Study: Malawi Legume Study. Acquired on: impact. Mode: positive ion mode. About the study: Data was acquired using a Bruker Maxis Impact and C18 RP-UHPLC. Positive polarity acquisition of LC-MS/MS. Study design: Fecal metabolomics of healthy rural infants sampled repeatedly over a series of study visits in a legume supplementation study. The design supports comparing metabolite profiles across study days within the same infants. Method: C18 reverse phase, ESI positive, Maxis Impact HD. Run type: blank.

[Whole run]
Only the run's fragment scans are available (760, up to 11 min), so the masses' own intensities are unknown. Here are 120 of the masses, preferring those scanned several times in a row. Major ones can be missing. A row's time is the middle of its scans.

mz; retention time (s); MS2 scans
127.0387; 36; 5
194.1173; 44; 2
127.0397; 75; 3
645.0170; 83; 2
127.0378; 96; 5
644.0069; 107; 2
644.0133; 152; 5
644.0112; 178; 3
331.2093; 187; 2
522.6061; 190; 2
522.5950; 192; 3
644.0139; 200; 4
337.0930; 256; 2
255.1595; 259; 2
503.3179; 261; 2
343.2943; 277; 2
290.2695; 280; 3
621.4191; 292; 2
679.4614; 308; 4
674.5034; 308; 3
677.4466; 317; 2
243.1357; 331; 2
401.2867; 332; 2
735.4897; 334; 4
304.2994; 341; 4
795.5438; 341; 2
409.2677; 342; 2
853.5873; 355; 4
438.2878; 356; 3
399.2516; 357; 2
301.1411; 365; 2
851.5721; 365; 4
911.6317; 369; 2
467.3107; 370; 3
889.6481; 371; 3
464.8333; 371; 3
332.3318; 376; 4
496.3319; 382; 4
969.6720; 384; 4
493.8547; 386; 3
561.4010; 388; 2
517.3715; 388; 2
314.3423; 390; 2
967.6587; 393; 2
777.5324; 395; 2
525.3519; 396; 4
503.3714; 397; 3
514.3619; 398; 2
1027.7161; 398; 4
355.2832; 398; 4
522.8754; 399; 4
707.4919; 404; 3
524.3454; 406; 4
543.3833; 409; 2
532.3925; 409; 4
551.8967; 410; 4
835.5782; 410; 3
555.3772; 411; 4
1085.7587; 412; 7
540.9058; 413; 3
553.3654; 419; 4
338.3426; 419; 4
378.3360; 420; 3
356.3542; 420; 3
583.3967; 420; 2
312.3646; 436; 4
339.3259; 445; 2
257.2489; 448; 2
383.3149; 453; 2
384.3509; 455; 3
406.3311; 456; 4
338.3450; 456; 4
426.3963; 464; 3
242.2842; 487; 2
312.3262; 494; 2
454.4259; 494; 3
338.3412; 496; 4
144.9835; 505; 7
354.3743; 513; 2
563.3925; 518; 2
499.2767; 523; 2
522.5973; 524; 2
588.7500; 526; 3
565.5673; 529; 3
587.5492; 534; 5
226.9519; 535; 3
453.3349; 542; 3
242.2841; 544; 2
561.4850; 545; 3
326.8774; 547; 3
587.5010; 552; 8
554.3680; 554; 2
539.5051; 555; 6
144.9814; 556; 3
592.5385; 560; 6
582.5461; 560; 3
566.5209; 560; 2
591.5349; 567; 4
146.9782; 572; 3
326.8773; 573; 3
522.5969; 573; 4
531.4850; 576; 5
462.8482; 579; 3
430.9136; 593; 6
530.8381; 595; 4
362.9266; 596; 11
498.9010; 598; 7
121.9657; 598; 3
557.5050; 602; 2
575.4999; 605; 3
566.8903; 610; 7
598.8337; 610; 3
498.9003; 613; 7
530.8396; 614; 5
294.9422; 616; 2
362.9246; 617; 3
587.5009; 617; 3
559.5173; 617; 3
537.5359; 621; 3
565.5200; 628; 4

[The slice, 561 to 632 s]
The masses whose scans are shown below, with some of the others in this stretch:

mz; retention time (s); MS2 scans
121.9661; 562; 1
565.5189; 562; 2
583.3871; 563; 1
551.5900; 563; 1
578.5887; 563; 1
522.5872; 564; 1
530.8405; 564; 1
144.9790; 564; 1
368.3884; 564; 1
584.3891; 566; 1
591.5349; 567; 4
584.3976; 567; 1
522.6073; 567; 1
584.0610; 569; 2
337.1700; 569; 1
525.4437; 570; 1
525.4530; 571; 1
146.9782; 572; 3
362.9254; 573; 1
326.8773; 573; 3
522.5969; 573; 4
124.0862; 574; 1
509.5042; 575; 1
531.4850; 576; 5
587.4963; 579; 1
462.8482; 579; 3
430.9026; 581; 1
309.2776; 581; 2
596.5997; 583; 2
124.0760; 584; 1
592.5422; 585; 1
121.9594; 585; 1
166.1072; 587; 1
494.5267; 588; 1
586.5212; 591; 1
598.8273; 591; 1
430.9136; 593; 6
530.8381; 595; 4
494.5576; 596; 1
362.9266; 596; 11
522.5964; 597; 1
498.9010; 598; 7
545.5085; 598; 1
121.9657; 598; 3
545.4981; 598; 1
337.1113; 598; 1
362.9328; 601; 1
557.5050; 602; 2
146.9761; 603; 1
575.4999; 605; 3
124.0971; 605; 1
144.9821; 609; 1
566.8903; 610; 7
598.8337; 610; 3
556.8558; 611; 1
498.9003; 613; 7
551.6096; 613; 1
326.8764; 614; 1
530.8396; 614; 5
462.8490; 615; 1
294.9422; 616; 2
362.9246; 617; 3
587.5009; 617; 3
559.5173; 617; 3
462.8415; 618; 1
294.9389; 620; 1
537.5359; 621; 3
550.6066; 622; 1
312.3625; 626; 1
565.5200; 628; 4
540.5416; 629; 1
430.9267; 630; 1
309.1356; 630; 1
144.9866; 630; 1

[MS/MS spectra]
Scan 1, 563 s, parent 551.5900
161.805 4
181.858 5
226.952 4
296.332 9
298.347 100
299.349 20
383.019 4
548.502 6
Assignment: Ranked ion formulas (unconfirmed): C36H75N2O+, score 0.21.

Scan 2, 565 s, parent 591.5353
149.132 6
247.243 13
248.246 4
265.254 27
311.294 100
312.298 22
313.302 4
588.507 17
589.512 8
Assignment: Ion formula C38H71O4+; adduct and structure open. Likely class: Fatty Acyls.
Annotated peaks:
- 149.132 C11H17+
- 247.243 C18H31+
- 265.254 C18H33O+
- 311.294 C20H39O2+

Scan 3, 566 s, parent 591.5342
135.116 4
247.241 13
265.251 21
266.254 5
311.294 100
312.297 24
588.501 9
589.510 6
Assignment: Ion formula C38H71O4+; adduct and structure open. Likely class: Fatty Acyls.
Annotated peaks:
- 135.116 C10H15+
- 247.241 C18H31+
- 265.251 C18H33O+
- 311.294 C20H39O2+

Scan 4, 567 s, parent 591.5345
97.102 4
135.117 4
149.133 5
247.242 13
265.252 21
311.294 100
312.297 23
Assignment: Ion formula C38H71O4+; adduct and structure open. Likely class: Fatty Acyls.
Annotated peaks:
- 97.102 C7H13+
- 135.117 C10H15+
- 149.133 C11H17+
- 247.242 C18H31+
- 265.252 C18H33O+
- 311.294 C20H39O2+

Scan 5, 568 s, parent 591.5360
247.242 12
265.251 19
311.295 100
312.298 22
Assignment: Ion formula C38H71O4+; adduct and structure open. Likely class: Fatty Acyls.
Annotated peaks:
- 247.242 C18H31+
- 265.251 C18H33O+
- 311.295 C20H39O2+

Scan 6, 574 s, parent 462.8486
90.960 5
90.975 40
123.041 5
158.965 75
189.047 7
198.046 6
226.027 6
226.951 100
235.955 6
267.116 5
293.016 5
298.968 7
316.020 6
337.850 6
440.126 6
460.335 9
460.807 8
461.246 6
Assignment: Likely inorganic or metal-containing ion. A better scan would help confirm this.

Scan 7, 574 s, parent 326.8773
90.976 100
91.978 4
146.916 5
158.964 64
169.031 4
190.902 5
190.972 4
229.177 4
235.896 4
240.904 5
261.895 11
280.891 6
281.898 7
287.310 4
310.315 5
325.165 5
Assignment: Likely inorganic or metal-containing ion.

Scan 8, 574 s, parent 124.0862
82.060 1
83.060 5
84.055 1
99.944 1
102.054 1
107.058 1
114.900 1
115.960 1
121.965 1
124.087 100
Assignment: Ion formula C6H10N3+; adduct and structure open. A better scan would help confirm this.

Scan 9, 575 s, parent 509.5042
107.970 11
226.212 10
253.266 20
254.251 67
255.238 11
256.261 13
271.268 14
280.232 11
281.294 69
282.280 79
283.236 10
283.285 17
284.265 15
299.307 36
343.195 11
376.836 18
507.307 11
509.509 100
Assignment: Ion formula C32H65N2O2+; adduct and structure open. A better scan would help confirm this.

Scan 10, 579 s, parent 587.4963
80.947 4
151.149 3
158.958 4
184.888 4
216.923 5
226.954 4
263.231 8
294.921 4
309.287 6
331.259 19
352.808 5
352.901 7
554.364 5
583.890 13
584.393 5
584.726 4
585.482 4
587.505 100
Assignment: Tentative composition C36H68NaO4+. This ion alone may not settle the call.

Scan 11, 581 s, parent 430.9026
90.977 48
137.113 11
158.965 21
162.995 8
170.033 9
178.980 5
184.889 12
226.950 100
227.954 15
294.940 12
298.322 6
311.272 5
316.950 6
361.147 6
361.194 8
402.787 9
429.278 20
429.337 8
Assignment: Likely inorganic or metal-containing ion.

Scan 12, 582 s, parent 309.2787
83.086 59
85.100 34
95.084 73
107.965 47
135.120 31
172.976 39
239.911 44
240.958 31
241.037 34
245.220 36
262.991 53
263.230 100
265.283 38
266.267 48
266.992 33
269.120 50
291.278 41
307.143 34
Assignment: Likely formula C20H36O2 ([M+H]+, ion C20H37O2+).

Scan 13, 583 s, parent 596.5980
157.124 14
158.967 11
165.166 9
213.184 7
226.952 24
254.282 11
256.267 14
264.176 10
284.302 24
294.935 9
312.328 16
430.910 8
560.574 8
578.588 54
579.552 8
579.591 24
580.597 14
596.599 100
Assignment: Likely formula C38H77NO3 ([M+H]+, ion C38H78NO3+).

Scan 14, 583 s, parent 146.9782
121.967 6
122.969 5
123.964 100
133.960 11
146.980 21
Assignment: Likely inorganic or metal-containing ion.

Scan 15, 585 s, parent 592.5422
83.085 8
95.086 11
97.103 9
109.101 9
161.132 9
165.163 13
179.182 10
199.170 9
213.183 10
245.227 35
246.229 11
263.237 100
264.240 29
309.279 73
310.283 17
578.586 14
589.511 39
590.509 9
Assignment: Low-mass fragments fit 95.086 C7H11+, 83.085 C6H11+.

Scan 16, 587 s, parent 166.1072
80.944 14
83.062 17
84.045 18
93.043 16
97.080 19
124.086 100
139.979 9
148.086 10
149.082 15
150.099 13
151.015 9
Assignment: Low-mass fragments fit 83.062 C4H7N2+.

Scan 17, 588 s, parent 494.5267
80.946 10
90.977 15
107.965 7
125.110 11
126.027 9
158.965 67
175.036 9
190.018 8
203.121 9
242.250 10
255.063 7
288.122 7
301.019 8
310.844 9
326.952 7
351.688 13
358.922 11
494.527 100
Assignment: No confident match or formula.

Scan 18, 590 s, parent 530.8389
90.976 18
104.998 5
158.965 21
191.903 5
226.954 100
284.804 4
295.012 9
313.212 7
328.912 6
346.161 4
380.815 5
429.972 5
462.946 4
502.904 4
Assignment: Probably not a sample metabolite as such: salt cluster ion, C5H9O12Cl2Na7K+. A better scan would help confirm this.

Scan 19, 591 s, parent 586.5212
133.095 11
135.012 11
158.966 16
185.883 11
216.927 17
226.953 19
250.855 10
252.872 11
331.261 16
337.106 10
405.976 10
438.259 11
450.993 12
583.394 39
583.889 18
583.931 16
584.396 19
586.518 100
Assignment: Ion formula C36H69NNaO3+; adduct and structure open. This ion alone may not settle the call. Much of the strong signal is not assigned to this ion.

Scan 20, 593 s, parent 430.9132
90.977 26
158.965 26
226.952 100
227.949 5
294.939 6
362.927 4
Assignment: Likely salt cluster ion.

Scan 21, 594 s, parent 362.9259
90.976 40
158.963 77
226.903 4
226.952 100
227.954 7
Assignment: Likely salt cluster ion.

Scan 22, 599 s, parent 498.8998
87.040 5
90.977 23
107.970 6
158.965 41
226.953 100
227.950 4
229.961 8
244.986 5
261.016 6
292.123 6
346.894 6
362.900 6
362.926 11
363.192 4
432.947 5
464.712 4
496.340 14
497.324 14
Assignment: Likely salt cluster ion. A better scan would help confirm this.

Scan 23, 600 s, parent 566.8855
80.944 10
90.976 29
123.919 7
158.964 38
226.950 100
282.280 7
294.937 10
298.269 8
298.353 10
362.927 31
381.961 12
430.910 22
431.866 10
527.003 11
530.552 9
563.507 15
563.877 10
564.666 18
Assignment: Likely salt cluster ion. A better scan would help confirm this.

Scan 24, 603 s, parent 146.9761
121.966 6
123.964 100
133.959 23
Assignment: Likely inorganic or metal-containing ion.

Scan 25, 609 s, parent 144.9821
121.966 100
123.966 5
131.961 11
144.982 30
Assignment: Likely inorganic or metal-containing ion.

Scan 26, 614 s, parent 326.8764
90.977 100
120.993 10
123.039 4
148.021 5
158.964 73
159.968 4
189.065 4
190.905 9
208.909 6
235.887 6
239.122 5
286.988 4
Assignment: Probably not a sample metabolite as such: salt cluster ion, C2H4O4Cl2F3Na3K+. A better scan would help confirm this.

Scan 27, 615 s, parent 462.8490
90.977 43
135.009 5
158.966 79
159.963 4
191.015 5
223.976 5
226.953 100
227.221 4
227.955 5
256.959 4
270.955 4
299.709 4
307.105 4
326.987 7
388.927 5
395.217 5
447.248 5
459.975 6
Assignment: Likely inorganic or metal-containing ion. A better scan would help confirm this.

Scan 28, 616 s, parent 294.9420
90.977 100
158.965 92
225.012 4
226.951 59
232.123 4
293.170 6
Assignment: Likely salt cluster ion.

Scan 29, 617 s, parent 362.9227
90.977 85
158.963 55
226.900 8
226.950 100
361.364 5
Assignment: Likely salt cluster ion.

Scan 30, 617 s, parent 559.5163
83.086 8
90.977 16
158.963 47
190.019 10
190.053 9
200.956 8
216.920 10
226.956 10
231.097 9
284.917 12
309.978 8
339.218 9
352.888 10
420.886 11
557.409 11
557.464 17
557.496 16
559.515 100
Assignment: Tentative composition C34H68N2NaO2+. This ion alone may not settle the call.

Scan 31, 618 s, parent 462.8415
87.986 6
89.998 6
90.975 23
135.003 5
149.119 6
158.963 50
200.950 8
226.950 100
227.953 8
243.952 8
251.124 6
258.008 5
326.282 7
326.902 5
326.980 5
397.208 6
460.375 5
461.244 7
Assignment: Likely inorganic or metal-containing ion.

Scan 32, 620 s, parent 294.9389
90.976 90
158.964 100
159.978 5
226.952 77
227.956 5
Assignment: Likely salt cluster ion.

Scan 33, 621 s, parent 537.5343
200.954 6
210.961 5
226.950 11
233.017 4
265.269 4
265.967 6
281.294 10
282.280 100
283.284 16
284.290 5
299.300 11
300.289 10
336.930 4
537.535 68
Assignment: Tentative composition C34H69N2O2+.
Annotated peaks:
- 281.294 C18H37N2+
- 282.280 C18H36NO+
- 300.289 C18H38NO2+
- 537.535 precursor
Candidates for C34H68N2O2 [M+H]+, with the chance of each:
- N-[2-(hexadecanoylamino)ethyl]hexadecanamide, CCCCCCCCCCCCCCCC(=O)NCCNC(=O)CCCCCCCCCCCCCCC, p=38%
- something else, p=62%

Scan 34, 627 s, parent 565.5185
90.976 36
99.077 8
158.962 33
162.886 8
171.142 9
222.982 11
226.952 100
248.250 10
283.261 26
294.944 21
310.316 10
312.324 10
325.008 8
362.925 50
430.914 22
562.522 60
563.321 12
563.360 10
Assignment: Tentative composition C36H69O4+. Much of the strong signal is not assigned to this ion.

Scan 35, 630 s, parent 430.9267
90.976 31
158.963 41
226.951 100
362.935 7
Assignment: Likely inorganic or metal-containing ion.

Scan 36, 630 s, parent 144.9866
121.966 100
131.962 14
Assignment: Likely inorganic or metal-containing ion.

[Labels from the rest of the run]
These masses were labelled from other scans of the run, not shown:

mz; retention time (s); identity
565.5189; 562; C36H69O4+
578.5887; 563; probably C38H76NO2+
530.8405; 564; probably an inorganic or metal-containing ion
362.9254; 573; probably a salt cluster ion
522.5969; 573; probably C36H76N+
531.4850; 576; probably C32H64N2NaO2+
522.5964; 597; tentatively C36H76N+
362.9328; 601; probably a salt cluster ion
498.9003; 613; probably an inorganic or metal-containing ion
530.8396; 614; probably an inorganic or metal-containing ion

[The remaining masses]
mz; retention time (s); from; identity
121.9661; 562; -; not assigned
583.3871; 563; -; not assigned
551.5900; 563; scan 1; not assigned
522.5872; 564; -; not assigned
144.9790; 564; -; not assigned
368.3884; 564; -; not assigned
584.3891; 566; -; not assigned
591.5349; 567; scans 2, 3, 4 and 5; C38H71O4+
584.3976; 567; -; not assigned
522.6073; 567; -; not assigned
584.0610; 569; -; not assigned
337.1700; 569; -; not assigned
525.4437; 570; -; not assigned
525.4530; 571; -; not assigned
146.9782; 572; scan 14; probably an inorganic or metal-containing ion
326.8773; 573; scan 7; probably an inorganic or metal-containing ion
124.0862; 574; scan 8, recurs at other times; probably C6H10N3+ (perhaps background, or a peak's tail)
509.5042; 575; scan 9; probably C32H65N2O2+
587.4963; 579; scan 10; tentatively C36H68NaO4+
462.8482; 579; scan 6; probably an inorganic or metal-containing ion
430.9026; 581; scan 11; probably an inorganic or metal-containing ion
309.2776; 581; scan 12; probably C20H36O2 [M+H]+
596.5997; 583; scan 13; probably C38H77NO3 [M+H]+
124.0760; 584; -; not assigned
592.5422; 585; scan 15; not assigned
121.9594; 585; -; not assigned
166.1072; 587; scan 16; not assigned
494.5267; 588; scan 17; not assigned
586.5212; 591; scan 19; probably C36H69NNaO3+ (the spectrum may be mixed)
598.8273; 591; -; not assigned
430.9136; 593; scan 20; probably a salt cluster ion
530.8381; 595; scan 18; probably a salt cluster ion
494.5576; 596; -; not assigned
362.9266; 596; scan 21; probably a salt cluster ion
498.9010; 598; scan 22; probably a salt cluster ion
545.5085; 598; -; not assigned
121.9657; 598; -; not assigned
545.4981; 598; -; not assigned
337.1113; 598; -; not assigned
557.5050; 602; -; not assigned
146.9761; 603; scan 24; probably an inorganic or metal-containing ion
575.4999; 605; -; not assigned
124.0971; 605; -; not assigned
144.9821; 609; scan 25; probably an inorganic or metal-containing ion
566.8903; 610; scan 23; probably a salt cluster ion
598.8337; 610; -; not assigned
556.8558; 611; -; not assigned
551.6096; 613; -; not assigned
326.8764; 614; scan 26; probably a salt cluster ion
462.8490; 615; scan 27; probably an inorganic or metal-containing ion
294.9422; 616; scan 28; probably a salt cluster ion
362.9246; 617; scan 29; probably a salt cluster ion
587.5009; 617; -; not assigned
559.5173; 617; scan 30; tentatively C34H68N2NaO2+
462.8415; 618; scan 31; probably an inorganic or metal-containing ion
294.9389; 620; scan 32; probably a salt cluster ion
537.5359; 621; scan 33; tentatively C34H69N2O2+
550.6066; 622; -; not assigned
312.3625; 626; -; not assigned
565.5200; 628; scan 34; tentatively C36H69O4+ (the spectrum may be mixed)
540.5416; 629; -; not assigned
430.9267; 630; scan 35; probably an inorganic or metal-containing ion
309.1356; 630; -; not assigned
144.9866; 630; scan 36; probably an inorganic or metal-containing ion